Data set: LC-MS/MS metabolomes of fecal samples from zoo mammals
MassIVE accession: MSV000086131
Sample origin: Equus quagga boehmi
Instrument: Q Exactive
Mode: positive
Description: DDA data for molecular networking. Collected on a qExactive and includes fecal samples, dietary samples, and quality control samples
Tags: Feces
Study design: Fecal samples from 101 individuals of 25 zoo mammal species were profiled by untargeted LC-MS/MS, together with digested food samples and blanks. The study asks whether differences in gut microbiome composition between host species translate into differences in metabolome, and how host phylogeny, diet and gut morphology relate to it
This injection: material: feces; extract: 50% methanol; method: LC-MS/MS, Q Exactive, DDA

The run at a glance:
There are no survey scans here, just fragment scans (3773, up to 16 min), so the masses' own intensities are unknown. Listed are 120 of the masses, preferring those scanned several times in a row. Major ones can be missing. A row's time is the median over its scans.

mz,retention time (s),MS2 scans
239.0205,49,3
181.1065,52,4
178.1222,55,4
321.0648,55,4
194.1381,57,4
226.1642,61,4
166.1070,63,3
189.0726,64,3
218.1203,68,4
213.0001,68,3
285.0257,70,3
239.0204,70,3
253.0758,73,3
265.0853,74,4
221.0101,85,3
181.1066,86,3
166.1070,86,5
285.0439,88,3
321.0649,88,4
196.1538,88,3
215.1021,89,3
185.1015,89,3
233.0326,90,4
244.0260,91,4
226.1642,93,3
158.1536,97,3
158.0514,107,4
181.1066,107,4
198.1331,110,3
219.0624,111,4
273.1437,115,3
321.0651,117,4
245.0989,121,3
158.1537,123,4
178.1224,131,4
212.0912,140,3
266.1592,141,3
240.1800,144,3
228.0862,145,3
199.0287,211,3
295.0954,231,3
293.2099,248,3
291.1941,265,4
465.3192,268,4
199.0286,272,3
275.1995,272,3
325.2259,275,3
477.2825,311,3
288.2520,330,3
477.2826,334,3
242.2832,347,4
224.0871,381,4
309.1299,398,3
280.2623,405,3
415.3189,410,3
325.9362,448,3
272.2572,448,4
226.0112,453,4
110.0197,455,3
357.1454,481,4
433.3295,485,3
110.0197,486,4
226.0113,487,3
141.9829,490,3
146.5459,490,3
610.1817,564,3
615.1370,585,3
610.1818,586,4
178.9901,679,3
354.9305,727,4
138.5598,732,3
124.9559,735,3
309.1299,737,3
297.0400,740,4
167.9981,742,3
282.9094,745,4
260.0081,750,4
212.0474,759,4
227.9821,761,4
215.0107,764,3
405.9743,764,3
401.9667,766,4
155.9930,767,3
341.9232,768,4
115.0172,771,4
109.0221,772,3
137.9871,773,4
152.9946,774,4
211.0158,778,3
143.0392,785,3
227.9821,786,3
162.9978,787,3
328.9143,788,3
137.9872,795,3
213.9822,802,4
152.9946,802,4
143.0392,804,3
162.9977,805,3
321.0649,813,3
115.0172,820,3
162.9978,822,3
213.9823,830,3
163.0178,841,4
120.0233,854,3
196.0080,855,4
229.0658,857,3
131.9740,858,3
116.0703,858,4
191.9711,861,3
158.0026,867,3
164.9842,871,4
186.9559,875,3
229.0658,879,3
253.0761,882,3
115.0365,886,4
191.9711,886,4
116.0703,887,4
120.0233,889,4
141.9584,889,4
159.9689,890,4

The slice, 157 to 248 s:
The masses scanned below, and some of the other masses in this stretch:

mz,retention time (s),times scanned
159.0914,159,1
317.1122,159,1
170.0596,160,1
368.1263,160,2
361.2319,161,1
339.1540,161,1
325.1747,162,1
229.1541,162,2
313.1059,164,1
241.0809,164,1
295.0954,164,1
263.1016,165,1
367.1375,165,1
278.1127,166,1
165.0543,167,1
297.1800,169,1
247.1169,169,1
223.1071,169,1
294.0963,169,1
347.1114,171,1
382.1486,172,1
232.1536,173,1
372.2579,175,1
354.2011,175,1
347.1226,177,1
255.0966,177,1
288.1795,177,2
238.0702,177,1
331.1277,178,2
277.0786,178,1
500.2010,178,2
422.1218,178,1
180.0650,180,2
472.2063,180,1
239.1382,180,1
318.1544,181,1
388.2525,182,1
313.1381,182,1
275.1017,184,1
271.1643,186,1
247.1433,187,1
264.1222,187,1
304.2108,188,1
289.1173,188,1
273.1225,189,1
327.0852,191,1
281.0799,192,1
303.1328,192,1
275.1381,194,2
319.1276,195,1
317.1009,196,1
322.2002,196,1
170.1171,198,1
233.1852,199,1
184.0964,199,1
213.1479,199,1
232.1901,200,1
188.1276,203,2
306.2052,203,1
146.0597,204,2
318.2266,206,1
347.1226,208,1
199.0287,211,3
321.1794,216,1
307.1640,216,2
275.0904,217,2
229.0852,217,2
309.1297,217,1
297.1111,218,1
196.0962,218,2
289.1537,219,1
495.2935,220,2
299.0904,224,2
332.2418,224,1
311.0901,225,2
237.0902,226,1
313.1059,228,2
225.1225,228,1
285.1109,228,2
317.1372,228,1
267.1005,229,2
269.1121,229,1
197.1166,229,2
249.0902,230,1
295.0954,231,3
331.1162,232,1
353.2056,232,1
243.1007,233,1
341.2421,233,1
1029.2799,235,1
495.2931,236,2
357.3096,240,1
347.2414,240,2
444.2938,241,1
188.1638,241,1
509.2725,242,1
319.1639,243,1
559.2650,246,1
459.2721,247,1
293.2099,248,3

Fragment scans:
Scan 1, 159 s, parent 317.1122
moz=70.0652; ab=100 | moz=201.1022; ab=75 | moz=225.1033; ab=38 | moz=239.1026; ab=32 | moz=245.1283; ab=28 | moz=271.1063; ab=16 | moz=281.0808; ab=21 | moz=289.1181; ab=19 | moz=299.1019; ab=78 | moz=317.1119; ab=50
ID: Tentative composition C16H17N2O5+. Confidence 0.56.
Peak formulas, by exact mass:
317.1119 = C16H17N2O5+ (precursor)
299.1019 = C16H15N2O4+ (loss of H2O)
289.1181 = C15H17N2O4+ (loss of CO)
245.1283 = C14H17N2O2+ (loss of C2O3)
201.1022 = C12H13N2O+ (loss of C4H4O4)
70.0652 = C4H8N+

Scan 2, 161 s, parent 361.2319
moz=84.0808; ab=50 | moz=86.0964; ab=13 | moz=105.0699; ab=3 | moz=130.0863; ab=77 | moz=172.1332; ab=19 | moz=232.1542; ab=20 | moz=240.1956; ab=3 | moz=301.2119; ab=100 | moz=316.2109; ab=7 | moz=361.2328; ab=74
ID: Ion C17H33N2O6+, likely [M+H]+ of C17H32N2O6; structure open. Confidence 0.94.
Peak formulas, by exact mass:
361.2328 = C17H33N2O6+ (precursor)
316.2109 = C16H30NO5+ (loss of CH3NO)
301.2119 = C15H29N2O4+ (loss of C2H4O2)
232.1542 = C11H22NO4+ (loss of C6H11NO2)
172.1332 = C9H18NO2+ (loss of C8H15NO4)
130.0863 = C6H12NO2+
86.0964 = C5H12N+
84.0808 = C5H10N+

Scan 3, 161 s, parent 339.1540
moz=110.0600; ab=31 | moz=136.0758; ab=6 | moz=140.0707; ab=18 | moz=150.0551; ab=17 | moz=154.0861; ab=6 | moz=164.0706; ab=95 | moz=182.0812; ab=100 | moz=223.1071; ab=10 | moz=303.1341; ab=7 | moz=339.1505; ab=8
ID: Ion formula C16H23N2O6+; adduct and structure open. Confidence 0.97.
Peak formulas, by exact mass:
303.1341 = C16H19N2O4+ (loss of 2 H2O)
223.1071 = C11H15N2O3+ (loss of C5H8O3)
182.0812 = C9H12NO3+ (loss of C7H11NO3)
164.0706 = C9H10NO2+ (loss of C7H13NO4)
154.0861 = C8H12NO2+ (loss of C8H11NO4)
150.0551 = C8H8NO2+ (loss of C8H15NO4)
140.0707 = C7H10NO2+ (loss of C9H13NO4)
136.0758 = C8H10NO+
110.0600 = C6H8NO+

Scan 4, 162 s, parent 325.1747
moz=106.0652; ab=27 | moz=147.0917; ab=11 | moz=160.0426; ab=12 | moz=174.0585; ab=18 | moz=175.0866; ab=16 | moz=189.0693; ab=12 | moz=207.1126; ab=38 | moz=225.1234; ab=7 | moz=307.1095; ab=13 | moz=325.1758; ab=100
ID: Fragments with one fitting formula: 147.0917 C9H11N2+, 106.0652 C7H8N+.

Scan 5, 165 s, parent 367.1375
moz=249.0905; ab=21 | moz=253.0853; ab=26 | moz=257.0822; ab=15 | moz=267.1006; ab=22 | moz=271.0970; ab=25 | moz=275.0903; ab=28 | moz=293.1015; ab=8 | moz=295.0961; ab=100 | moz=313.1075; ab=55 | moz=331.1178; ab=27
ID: Ion C18H23O8+, likely [M+H]+ of C18H22O8; structure open. Confidence 0.98.
Peak formulas, by exact mass:
331.1178 = C18H19O6+ (loss of 2 H2O)
313.1075 = C18H17O5+ (loss of 3 H2O)
295.0961 = C18H15O4+
293.1015 = C15H17O6+ (loss of C3H6O2)
275.0903 = C15H15O5+ (loss of C3H8O3)
271.0970 = C16H15O4+
267.1006 = C17H15O3+
253.0853 = C16H13O3+
249.0905 = C17H13O2+
Possible structures for C18H22O8 [M+H]+ (probability):
3-[2,3,4-tris(2-carboxyethyl)phenyl]propanoic acid, O=C(O)CCc1ccc(CCC(=O)O)c(CCC(=O)O)c1CCC(=O)O, p=6%
OCc1c(-c2c(CO)c(CO)c(CO)c(CO)c2CO)ccc(O)c1O, p=4%
not listed, p=90%

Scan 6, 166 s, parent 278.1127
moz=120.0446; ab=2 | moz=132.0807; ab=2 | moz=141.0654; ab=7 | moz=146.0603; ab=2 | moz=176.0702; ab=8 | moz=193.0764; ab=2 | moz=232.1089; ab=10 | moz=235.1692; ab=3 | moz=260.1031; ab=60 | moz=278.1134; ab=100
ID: Ion C13H16N3O4+, likely [M+H]+ of C13H15N3O4; structure open. Confidence 0.84.
Peak formulas, by exact mass:
278.1134 = C13H16N3O4+ (precursor)
260.1031 = C13H14N3O3+ (loss of H2O)
232.1089 = C12H14N3O2+ (loss of CH2O2)
176.0702 = C10H10NO2+ (loss of C3H6N2O2)
141.0654 = C6H9N2O2+ (loss of C7H7NO2)

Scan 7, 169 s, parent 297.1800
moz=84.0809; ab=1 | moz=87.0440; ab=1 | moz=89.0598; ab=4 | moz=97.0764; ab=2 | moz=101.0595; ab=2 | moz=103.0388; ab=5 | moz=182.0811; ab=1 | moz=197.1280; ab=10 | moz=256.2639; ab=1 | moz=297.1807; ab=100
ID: Ion C15H25N2O4+, likely [M+H]+ of C15H24N2O4; structure open. Confidence 0.76.
Peak formulas, by exact mass:
297.1807 = C15H25N2O4+ (precursor)
197.1280 = C10H17N2O2+ (loss of C5H8O2)
182.0811 = C9H12NO3+ (loss of C6H13NO)
103.0388 = C4H7O3+ (loss of C11H18N2O)
101.0595 = C5H9O2+ (loss of C10H16N2O2)
97.0764 = C5H9N2+
87.0440 = C4H7O2+
84.0809 = C5H10N+

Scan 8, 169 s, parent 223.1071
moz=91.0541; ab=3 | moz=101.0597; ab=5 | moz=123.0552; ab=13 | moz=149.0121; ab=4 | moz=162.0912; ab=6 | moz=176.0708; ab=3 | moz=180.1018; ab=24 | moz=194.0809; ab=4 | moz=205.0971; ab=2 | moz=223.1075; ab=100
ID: Ion formula C11H15N2O3+; adduct and structure open. Confidence 0.95.
Peak formulas, by exact mass:
223.1075 = C11H15N2O3+ (precursor)
205.0971 = C11H13N2O2+ (loss of H2O)
194.0809 = C10H12NO3+ (loss of CH3N)
180.1018 = C10H14NO2+ (loss of HNCO)
176.0708 = C10H10NO2+ (loss of CH5NO)
162.0912 = C10H12NO+ (loss of CH3NO2)
123.0552 = C6H7N2O+ (loss of C5H8O2)
101.0597 = C5H9O2+ (loss of C6H6N2O)
91.0541 = C7H7+ (loss of C4H8N2O3)

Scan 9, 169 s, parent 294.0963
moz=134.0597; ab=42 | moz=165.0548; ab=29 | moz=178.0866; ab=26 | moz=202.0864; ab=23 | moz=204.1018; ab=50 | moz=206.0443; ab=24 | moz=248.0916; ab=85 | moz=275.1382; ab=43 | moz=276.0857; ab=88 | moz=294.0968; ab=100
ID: Ion C14H16NO6+, likely [M+H]+ of C14H15NO6; structure open. Confidence 0.81.
Peak formulas, by exact mass:
294.0968 = C14H16NO6+ (precursor)
276.0857 = C14H14NO5+ (loss of H2O)
248.0916 = C13H14NO4+ (loss of CH2O2)
206.0443 = C10H8NO4+ (loss of C4H8O2)
204.1018 = C12H14NO2+ (loss of C2H2O4)
202.0864 = C12H12NO2+ (loss of C2H4O4)
178.0866 = C10H12NO2+ (loss of C4H4O4)
165.0548 = C9H9O3+ (loss of C5H7NO3)
134.0597 = C8H8NO+ (loss of C6H8O5)

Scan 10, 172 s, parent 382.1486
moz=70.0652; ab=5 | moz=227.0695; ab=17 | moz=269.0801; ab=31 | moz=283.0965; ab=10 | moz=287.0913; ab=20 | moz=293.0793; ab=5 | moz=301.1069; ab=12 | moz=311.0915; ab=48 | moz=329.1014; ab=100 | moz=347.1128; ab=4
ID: Ion C18H24NO8+, likely [M+NH4]+ of C18H20O8; structure open. Confidence 0.98.
Peak formulas, by exact mass:
329.1014 = C18H17O6+ (loss of 2 H2O + NH3)
311.0915 = C18H15O5+
301.1069 = C17H17O5+
287.0913 = C16H15O5+
283.0965 = C17H15O4+
269.0801 = C16H13O4+

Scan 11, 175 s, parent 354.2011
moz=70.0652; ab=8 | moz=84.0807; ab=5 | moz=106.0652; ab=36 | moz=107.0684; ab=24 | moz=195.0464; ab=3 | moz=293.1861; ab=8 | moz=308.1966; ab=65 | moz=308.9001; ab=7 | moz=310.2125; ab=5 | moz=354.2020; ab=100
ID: Tentative composition C17H28N3O5+. This ion alone may not settle the call. Confidence 0.58.
Peak formulas, by exact mass:
354.2020 = C17H28N3O5+ (precursor)
310.2125 = C16H28N3O3+ (loss of CO2)
308.1966 = C16H26N3O3+ (loss of CH2O2)
293.1861 = C16H25N2O3+ (loss of CH3NO2)
106.0652 = C7H8N+
84.0807 = C5H10N+
70.0652 = C4H8N+

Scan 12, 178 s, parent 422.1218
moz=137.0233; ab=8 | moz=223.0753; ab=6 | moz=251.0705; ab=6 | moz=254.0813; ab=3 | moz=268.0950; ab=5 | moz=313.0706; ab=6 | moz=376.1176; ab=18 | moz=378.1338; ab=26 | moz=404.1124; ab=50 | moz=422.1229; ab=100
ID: Ion formula C23H20NO7+; adduct and structure open. Confidence 1.00.
Peak formulas, by exact mass:
422.1229 = C23H20NO7+ (precursor)
404.1124 = C23H18NO6+ (loss of H2O)
378.1338 = C22H20NO5+ (loss of CO2)
376.1176 = C22H18NO5+ (loss of CH2O2)
313.0706 = C17H13O6+ (loss of C6H7NO)
254.0813 = C15H12NO3+ (loss of C8H8O4)
251.0705 = C16H11O3+ (loss of C7H9NO4)
223.0753 = C15H11O2+ (loss of C8H9NO5)
137.0233 = C7H5O3+

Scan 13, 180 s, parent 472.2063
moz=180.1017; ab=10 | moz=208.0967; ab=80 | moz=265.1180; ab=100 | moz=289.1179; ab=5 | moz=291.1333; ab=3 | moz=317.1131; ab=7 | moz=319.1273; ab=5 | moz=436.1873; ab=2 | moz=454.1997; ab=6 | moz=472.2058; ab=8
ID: Ion formula C24H30N3O7+; adduct and structure open. Confidence 0.94.
Peak formulas, by exact mass:
472.2058 = C24H30N3O7+ (precursor)
317.1131 = C16H17N2O5+ (loss of C8H13NO2)
289.1179 = C15H17N2O4+ (loss of C9H13NO3)
265.1180 = C13H17N2O4+
208.0967 = C11H14NO3+
180.1017 = C10H14NO2+

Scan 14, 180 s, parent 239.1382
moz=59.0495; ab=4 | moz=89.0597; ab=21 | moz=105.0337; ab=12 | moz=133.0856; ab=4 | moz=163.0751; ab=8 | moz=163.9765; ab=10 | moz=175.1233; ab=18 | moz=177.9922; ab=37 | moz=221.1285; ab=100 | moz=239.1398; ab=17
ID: Ion formula C12H19N2O3+; adduct and structure open. Confidence 0.94.
Peak formulas, by exact mass:
239.1398 = C12H19N2O3+ (precursor)
221.1285 = C12H17N2O2+ (loss of H2O)
175.1233 = C11H15N2+ (loss of CH2O2 + H2O)
163.0751 = C10H11O2+ (loss of C2H8N2O)
105.0337 = C7H5O+ (loss of C5H14N2O2)
59.0495 = C3H7O+ (loss of C9H12N2O2)

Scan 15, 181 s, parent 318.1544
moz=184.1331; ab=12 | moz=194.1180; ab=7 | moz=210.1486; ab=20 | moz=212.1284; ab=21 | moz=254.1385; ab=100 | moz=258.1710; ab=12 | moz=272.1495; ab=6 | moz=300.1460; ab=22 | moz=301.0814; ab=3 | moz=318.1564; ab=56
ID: Ion C14H24NO7+, likely [M+H]+ of C14H23NO7; structure open. Confidence 0.93.
Peak formulas, by exact mass:
318.1564 = C14H24NO7+ (precursor)
272.1495 = C13H22NO5+ (loss of CH2O2)
254.1385 = C13H20NO4+ (loss of CH2O2 + H2O)
212.1284 = C11H18NO3+ (loss of C3H6O4)
210.1486 = C12H20NO2+ (loss of C2H4O5)
194.1180 = C11H16NO2+ (loss of C3H8O5)
184.1331 = C10H18NO2+ (loss of C4H6O5)

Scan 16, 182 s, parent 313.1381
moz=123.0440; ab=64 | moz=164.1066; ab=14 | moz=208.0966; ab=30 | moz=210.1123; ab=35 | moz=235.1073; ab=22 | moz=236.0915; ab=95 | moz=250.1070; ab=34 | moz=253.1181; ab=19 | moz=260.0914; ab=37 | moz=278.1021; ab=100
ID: Tentative composition C14H21N2O6+. Confidence 0.75.
Peak formulas, by exact mass:
278.1021 = C14H16NO5+ (loss of H2O + NH3)
260.0914 = C14H14NO4+ (loss of 2 H2O + NH3)
253.1181 = C12H17N2O4+ (loss of C2H4O2)
250.1070 = C13H16NO4+ (loss of CH5NO2)
236.0915 = C12H14NO4+ (loss of C2H7NO2)
235.1073 = C12H15N2O3+ (loss of C2H6O3)
210.1123 = C11H16NO3+ (loss of C3H5NO3)
208.0966 = C11H14NO3+ (loss of C3H7NO3)
164.1066 = C10H14NO+ (loss of C4H7NO5)
123.0440 = C7H7O2+ (loss of C7H14N2O4)

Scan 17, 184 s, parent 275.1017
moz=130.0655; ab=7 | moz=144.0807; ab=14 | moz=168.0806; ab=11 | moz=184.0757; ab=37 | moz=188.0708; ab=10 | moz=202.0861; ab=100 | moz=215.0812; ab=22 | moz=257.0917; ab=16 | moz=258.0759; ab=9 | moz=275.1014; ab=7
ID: Formula only (level 4): C14H14N2O4, [M+H]+.
Peak formulas, by exact mass:
275.1014 = C14H15N2O4+ (precursor)
258.0759 = C14H12NO4+ (loss of NH3)
257.0917 = C14H13N2O3+ (loss of H2O)
215.0812 = C12H11N2O2+ (loss of C2H4O2)
202.0861 = C12H12NO2+ (loss of C2H3NO2)
188.0708 = C11H10NO2+ (loss of C3H5NO2)
184.0757 = C12H10NO+ (loss of C2H5NO3)
168.0806 = C12H10N+ (loss of C2H5NO4)
144.0807 = C10H10N+ (loss of C4H5NO4)
130.0655 = C9H8N+ (loss of C5H7NO4)

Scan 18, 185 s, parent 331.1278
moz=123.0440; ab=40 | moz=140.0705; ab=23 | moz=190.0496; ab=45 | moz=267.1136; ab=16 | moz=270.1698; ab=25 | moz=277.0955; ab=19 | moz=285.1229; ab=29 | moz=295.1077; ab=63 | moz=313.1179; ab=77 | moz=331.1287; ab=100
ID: Tentative composition C17H19N2O5+. Confidence 0.84.
Peak formulas, by exact mass:
331.1287 = C17H19N2O5+ (precursor)
313.1179 = C17H17N2O4+ (loss of H2O)
295.1077 = C17H15N2O3+ (loss of 2 H2O)
285.1229 = C16H17N2O3+ (loss of CH2O2)
277.0955 = C14H15NO5+•
267.1136 = C16H15N2O2+ (loss of CH2O2 + H2O)
190.0496 = C10H8NO3+ (loss of C7H11NO2)
140.0705 = C7H10NO2+ (loss of C10H9NO3)
123.0440 = C7H7O2+

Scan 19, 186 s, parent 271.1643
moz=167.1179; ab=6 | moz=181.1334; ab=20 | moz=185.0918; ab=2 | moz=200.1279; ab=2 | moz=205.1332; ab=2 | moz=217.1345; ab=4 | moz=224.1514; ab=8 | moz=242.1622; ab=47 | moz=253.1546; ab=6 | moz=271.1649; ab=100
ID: Tentative composition C13H23N2O4+. Confidence 0.58.
Peak formulas, by exact mass:
271.1649 = C13H23N2O4+ (precursor)
253.1546 = C13H21N2O3+ (loss of H2O)
224.1514 = C12H20N2O2+•
217.1345 = C13H17N2O+ (loss of 3 H2O)
205.1332 = C12H17N2O+
181.1334 = C10H17N2O+ (loss of C3H6O3)
167.1179 = C9H15N2O+ (loss of C4H8O3)
Possible structures for C13H22N2O4 [M+H]+ (probability):
CC12CN3CC(C)(CN(C1)C3C(O)C(O)CO)C2=O (in silico), p=15%
not listed, p=85%

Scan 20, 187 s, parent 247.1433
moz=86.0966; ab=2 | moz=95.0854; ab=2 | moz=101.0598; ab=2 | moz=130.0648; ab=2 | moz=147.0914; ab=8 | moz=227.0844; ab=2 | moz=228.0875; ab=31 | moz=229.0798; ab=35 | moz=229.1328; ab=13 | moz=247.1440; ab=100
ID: Tentative composition C14H19N2O2+. The call may need more than this one scan.

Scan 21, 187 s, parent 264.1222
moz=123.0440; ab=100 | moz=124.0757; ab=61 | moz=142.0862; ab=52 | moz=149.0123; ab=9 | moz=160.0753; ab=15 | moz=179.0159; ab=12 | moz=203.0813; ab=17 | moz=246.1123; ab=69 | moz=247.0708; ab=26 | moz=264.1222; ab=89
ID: Ion formula C14H18NO4+; adduct and structure open. Confidence 1.00.
Peak formulas, by exact mass:
264.1222 = C14H18NO4+ (precursor)
246.1123 = C14H16NO3+ (loss of H2O)
160.0753 = C10H10NO+ (loss of C4H8O3)
142.0862 = C7H12NO2+ (loss of C7H6O2)
124.0757 = C7H10NO+ (loss of C7H8O3)
123.0440 = C7H7O2+ (loss of C7H11NO2)

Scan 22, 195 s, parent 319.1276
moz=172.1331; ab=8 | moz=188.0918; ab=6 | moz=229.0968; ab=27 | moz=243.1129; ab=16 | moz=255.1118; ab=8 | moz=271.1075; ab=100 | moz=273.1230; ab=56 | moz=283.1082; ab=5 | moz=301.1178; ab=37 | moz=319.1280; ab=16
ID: Ion C16H19N2O5+, likely [M+H]+ of C16H18N2O5; structure open. Confidence 0.80.
Peak formulas, by exact mass:
319.1280 = C16H19N2O5+ (precursor)
301.1178 = C16H17N2O4+ (loss of H2O)
283.1082 = C16H15N2O3+ (loss of 2 H2O)
273.1230 = C15H17N2O3+ (loss of CH2O2)
271.1075 = C15H15N2O3+ (loss of CH4O2)
255.1118 = C15H15N2O2+ (loss of CH2O2 + H2O)
243.1129 = C14H15N2O2+ (loss of C2H4O3)
229.0968 = C13H13N2O2+ (loss of C3H6O3)
188.0918 = C8H14NO4+ (loss of C8H5NO)

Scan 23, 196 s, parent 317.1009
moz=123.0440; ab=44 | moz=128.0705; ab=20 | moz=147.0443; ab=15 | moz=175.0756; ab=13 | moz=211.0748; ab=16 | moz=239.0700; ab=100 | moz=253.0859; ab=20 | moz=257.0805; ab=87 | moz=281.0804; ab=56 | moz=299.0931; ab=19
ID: Ion C17H17O6+, likely [M+H]+ of C17H16O6; structure open. Confidence 0.82.
Peak formulas, by exact mass:
281.0804 = C17H13O4+ (loss of 2 H2O)
257.0805 = C15H13O4+ (loss of C2H4O2)
253.0859 = C16H13O3+ (loss of CH2O2 + H2O)
239.0700 = C15H11O3+ (loss of C2H6O3)
211.0748 = C14H11O2+ (loss of C3H6O4)
175.0756 = C11H11O2+ (loss of C6H6O4)
147.0443 = C9H7O2+ (loss of C8H10O4)
123.0440 = C7H7O2+ (loss of C10H10O4)

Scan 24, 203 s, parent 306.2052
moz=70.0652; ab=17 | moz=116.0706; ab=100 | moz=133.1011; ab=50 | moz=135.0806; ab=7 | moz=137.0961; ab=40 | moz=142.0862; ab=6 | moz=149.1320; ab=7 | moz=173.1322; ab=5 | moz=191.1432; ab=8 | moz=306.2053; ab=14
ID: Ion formula C18H28NO3+; adduct and structure open. Confidence 1.00.
Peak formulas, by exact mass:
306.2053 = C18H28NO3+ (precursor)
191.1432 = C13H19O+ (loss of C5H9NO2)
173.1322 = C13H17+ (loss of C5H11NO3)
149.1320 = C11H17+ (loss of C7H11NO3)
142.0862 = C7H12NO2+ (loss of C11H16O)
137.0961 = C9H13O+ (loss of C9H15NO2)
135.0806 = C9H11O+ (loss of C9H17NO2)
133.1011 = C10H13+ (loss of C8H15NO3)
116.0706 = C5H10NO2+ (loss of C13H18O)
70.0652 = C4H8N+

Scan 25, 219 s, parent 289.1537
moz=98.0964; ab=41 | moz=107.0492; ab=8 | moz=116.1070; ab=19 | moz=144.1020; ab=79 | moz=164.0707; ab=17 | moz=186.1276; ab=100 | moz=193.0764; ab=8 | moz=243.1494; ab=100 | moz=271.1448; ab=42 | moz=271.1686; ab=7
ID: Ion C16H21N2O3+, likely [M+H]+ of C16H20N2O3; structure open. Confidence 0.96.
Peak formulas, by exact mass:
271.1448 = C16H19N2O2+ (loss of H2O)
243.1494 = C15H19N2O+ (loss of CH2O2)
193.0764 = C13H9N2+
186.1276 = C13H16N+ (loss of C3H5NO3)
164.0707 = C9H10NO2+ (loss of C7H11NO)
144.1020 = C7H14NO2+ (loss of C9H7NO)
116.1070 = C6H14NO+ (loss of C10H7NO2)
107.0492 = C7H7O+ (loss of C9H14N2O2)
98.0964 = C6H12N+ (loss of C10H9NO3)
Possible structures for C16H20N2O3 [M+H]+ (probability):
CCC(C)C(NCC(=O)c1c[nH]c2ccccc12)C(=O)O (in silico), p=15%
not listed, p=85%

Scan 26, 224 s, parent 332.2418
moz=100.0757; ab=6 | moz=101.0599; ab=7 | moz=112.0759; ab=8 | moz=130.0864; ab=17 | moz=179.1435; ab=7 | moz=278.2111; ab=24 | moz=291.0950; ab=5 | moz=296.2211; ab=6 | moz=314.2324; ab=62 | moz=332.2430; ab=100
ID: Ion C17H34NO5+, likely [M+H]+ of C17H33NO5; structure open. Confidence 0.97.
Peak formulas, by exact mass:
332.2430 = C17H34NO5+ (precursor)
314.2324 = C17H32NO4+ (loss of H2O)
296.2211 = C17H30NO3+ (loss of 2 H2O)
278.2111 = C17H28NO2+ (loss of 3 H2O)
179.1435 = C12H19O+
130.0864 = C6H12NO2+
112.0759 = C6H10NO+
101.0599 = C5H9O2+
100.0757 = C5H10NO+

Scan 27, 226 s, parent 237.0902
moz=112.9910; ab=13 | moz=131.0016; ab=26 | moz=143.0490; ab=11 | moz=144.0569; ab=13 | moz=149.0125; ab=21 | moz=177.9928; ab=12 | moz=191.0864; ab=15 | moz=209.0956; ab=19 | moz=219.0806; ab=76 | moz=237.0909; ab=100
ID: Ion C16H13O2+, likely [M+H]+ of C16H12O2; structure open. Confidence 0.95.
Peak formulas, by exact mass:
237.0909 = C16H13O2+ (precursor)
219.0806 = C16H11O+ (loss of H2O)
209.0956 = C15H13O+ (loss of CO)
191.0864 = C15H11+ (loss of CH2O2)
144.0569 = C10H8O+•
143.0490 = C10H7O+ (loss of C6H6O)

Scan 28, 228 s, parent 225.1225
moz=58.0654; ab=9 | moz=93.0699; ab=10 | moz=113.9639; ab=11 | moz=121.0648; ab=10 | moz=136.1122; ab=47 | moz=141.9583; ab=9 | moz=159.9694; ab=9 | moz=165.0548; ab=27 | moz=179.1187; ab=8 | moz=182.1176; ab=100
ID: Ion C11H17N2O3+, likely [M+H]+ of C11H16N2O3; structure open. Confidence 0.96.
Peak formulas, by exact mass:
182.1176 = C10H16NO2+ (loss of HNCO)
179.1187 = C10H15N2O+ (loss of CH2O2)
165.0548 = C9H9O3+ (loss of C2H8N2)
136.1122 = C9H14N+ (loss of C2H3NO3)
121.0648 = C8H9O+ (loss of C3H8N2O2)
93.0699 = C7H9+ (loss of C4H8N2O3)
58.0654 = C3H8N+ (loss of C8H9NO3)

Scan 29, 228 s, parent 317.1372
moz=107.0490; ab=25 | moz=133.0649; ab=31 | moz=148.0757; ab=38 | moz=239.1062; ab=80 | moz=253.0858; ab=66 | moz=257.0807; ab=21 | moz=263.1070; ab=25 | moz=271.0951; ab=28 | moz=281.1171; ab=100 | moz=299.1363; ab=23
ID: Ion C18H21O5+, likely [M+H]+ of C18H20O5; structure open. Confidence 0.93.
Peak formulas, by exact mass:
281.1171 = C18H17O3+ (loss of 2 H2O)
263.1070 = C18H15O2+ (loss of 3 H2O)
257.0807 = C15H13O4+ (loss of C3H8O)
253.0858 = C16H13O3+
239.1062 = C16H15O2+ (loss of C2H6O3)
133.0649 = C9H9O+ (loss of C9H12O4)
107.0490 = C7H7O+
Possible structures for C18H20O5 [M+H]+ (probability):
Honokitriol, C=CCc1cc(-c2cc(C(O)C(O)CO)ccc2O)ccc1O, p=17%
C=CCc1ccc(O)c(-c2cc(C(O)C(O)CO)ccc2O)c1, p=10%
O=C(O)CCc1ccc(O)c(-c2cc(CCCO)ccc2O)c1 (in silico), p=6%
O=C(O)CCc1cc(O)cc(C(CO)Cc2cccc(O)c2)c1, p=3%
not listed, p=64%

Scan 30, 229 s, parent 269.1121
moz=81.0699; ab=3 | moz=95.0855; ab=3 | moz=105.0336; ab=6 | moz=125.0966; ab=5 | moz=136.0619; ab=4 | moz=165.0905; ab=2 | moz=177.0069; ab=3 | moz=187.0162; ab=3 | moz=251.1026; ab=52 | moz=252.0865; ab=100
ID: Ion formula C12H17N2O5+; adduct and structure open. Confidence 1.00.
Peak formulas, by exact mass:
252.0865 = C12H14NO5+ (loss of NH3)
251.1026 = C12H15N2O4+ (loss of H2O)
125.0966 = C8H13O+ (loss of C4H4N2O4)
105.0336 = C7H5O+ (loss of C5H12N2O4)

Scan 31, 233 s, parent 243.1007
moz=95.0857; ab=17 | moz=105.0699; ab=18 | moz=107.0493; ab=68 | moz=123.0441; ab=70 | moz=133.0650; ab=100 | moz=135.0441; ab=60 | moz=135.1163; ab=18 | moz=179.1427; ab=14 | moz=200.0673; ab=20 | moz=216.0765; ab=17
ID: Ion formula C15H15O3+; adduct and structure open. A better scan would help confirm this. Confidence 0.96.
Peak formulas, by exact mass:
135.0441 = C8H7O2+ (loss of C7H8O)
133.0650 = C9H9O+ (loss of C6H6O2)
123.0441 = C7H7O2+ (loss of C8H8O)
107.0493 = C7H7O+ (loss of C8H8O2)
105.0699 = C8H9+ (loss of C7H6O3)
95.0857 = C7H11+ (loss of C8H4O3)

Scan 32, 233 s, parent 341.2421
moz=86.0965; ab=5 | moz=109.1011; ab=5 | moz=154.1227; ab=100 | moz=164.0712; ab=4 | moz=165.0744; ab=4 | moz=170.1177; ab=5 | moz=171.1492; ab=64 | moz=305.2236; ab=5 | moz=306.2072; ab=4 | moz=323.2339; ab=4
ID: Ion C18H33N2O4+, likely [M+H]+ of C18H32N2O4; structure open. Confidence 0.87.
Peak formulas, by exact mass:
306.2072 = C18H28NO3+ (loss of H2O + NH3)
171.1492 = C9H19N2O+ (loss of C9H14O3)
170.1177 = C9H16NO2+ (loss of C9H17NO2)
164.0712 = C9H10NO2+
154.1227 = C9H16NO+ (loss of C9H17NO3)
109.1011 = C8H13+
86.0965 = C5H12N+

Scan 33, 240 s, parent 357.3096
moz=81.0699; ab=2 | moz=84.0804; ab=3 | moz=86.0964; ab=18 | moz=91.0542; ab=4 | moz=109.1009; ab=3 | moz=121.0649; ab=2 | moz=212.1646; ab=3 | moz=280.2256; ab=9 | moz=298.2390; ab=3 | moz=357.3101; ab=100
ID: Ion formula C20H41N2O3+; adduct and structure open. Confidence 0.93.
Peak formulas, by exact mass:
357.3101 = C20H41N2O3+ (precursor)
212.1646 = C12H22NO2+ (loss of C8H19NO)
121.0649 = C8H9O+
109.1009 = C8H13+
91.0542 = C7H7+
86.0964 = C5H12N+
84.0804 = C5H10N+
81.0699 = C6H9+

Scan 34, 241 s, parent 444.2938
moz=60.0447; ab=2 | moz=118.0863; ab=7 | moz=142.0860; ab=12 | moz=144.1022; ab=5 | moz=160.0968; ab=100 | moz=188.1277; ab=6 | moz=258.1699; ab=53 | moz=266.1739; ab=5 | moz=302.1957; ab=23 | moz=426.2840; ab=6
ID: Tentative composition C23H42NO7+. Confidence 0.82.
Peak formulas, by exact mass:
426.2840 = C23H40NO6+ (loss of H2O)
302.1957 = C15H28NO5+ (loss of C8H14O2)
258.1699 = C13H24NO4+ (loss of C10H18O3)
188.1277 = C9H18NO3+
160.0968 = C7H14NO3+
144.1022 = C7H14NO2+
142.0860 = C7H12NO2+
118.0863 = C5H12NO2+

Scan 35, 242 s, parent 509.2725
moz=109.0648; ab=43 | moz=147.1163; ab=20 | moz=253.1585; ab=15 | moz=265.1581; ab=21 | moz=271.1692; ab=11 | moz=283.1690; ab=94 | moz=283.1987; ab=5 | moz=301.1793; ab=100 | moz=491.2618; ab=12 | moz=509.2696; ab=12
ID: Ion formula C27H41O9+; adduct and structure open. Confidence 0.97.
Peak formulas, by exact mass:
509.2696 = C27H41O9+ (precursor)
301.1793 = C19H25O3+
283.1690 = C19H23O2+
271.1692 = C18H23O2+
265.1581 = C19H21O+
253.1585 = C18H21O+
147.1163 = C11H15+
109.0648 = C7H9O+

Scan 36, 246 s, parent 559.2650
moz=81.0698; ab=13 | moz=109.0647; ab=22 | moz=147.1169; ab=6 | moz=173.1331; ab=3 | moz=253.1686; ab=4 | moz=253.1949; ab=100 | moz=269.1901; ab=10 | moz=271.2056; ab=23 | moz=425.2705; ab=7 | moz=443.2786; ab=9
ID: Fragments with one fitting formula: 147.1169 C11H15+, 109.0647 C7H9O+, 81.0698 C6H9+.

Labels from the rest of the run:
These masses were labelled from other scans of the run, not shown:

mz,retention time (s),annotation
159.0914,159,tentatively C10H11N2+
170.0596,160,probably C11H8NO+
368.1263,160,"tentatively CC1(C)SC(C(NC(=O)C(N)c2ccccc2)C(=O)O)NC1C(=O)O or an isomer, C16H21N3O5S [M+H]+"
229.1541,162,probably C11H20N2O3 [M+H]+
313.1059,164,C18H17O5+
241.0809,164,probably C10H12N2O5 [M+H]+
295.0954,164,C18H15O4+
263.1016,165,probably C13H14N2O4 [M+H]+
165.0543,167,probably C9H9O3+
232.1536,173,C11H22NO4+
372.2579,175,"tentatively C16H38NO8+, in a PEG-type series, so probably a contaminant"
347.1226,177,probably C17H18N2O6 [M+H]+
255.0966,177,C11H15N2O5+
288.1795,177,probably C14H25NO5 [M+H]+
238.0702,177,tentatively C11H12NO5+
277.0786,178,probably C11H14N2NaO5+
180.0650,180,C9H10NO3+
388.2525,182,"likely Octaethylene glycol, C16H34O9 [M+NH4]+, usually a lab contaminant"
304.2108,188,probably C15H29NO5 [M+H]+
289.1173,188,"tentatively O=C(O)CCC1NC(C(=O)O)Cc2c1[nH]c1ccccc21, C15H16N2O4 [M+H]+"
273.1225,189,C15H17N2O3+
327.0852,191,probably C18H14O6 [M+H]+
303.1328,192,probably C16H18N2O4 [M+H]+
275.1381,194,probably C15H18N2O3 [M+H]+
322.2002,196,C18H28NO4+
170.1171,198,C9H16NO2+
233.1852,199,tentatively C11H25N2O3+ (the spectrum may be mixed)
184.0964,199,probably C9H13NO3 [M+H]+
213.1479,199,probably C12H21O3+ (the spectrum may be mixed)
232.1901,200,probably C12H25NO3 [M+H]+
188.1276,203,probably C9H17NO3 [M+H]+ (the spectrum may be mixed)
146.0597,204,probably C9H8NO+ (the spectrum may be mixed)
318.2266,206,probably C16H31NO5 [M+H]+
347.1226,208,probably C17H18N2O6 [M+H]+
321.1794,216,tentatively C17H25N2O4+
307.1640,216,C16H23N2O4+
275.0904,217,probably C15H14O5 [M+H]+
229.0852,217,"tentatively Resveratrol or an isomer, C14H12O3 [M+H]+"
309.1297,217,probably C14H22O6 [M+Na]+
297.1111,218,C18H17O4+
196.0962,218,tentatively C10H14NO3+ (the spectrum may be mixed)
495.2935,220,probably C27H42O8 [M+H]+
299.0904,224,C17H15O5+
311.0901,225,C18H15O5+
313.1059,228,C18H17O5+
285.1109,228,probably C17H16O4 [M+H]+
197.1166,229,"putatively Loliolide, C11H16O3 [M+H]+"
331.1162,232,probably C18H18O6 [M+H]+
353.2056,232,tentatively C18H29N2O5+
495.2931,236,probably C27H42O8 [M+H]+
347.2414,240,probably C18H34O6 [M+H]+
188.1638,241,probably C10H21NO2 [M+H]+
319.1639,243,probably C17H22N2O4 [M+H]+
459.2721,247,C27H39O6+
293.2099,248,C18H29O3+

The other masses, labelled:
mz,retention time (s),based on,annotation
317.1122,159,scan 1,tentatively C16H17N2O5+
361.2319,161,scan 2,probably C17H32N2O6 [M+H]+
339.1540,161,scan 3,C16H23N2O6+
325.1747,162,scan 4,unknown
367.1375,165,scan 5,probably C18H22O8 [M+H]+
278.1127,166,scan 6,probably C13H15N3O4 [M+H]+
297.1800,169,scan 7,probably C15H24N2O4 [M+H]+
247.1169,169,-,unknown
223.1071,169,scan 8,C11H15N2O3+
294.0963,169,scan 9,probably C14H15NO6 [M+H]+
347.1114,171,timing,probably [M+H-H2O]+ of the molecule that gives 382.1486 (C18H20O8)
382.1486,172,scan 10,probably C18H20O8 [M+NH4]+
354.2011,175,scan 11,tentatively C17H28N3O5+
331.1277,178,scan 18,tentatively C17H19N2O5+
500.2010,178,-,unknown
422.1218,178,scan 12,C23H20NO7+
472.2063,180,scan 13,C24H30N3O7+
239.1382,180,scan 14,C12H19N2O3+
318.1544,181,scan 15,probably C14H23NO7 [M+H]+
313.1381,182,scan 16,tentatively C14H21N2O6+
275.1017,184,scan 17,probably C14H14N2O4 [M+H]+
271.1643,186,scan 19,tentatively C13H23N2O4+
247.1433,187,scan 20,tentatively C14H19N2O2+
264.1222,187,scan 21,C14H18NO4+
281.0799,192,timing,probably [M+H-2H2O]+ of the molecule that gives 317.1009 (C17H16O6)
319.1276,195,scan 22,probably C16H18N2O5 [M+H]+
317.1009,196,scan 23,probably C17H16O6 [M+H]+
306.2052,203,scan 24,C18H28NO3+
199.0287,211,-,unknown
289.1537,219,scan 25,probably C16H20N2O3 [M+H]+
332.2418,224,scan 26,probably C17H33NO5 [M+H]+
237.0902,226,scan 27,probably C16H12O2 [M+H]+
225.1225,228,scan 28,probably C11H16N2O3 [M+H]+
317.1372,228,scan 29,probably C18H20O5 [M+H]+
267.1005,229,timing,probably [M+H-H2O]+ of the molecule that gives 285.1109 (C17H16O4)
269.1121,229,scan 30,C12H17N2O5+
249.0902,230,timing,probably [M+H-2H2O]+ of the molecule that gives 285.1109 (C17H16O4)
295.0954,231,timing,probably [M+H-2H2O]+ of the molecule that gives 331.1162 (C18H18O6)
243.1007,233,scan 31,probably C15H15O3+
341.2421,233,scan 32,probably C18H32N2O4 [M+H]+
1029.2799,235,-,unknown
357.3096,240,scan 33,C20H41N2O3+
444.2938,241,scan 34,tentatively C23H42NO7+
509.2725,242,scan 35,C27H41O9+
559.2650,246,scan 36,unknown

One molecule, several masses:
- At 172 s, 2 masses probably come from one molecule, C18H20O8: 382.1486 [M+NH4]+ and 347.1114 [M+H-H2O]+.
- At 196 s, 2 masses probably come from one molecule, C17H16O6: 317.1009 [M+H]+ and 281.0799 [M+H-2H2O]+.
- At 228 s, 3 masses probably come from one molecule, C17H16O4: 285.1109 [M+H]+, 267.1005 [M+H-H2O]+ and 249.0902 [M+H-2H2O]+.
- At 232 s, 2 masses probably come from one molecule, C18H18O6: 331.1162 [M+H]+ and 295.0954 [M+H-2H2O]+.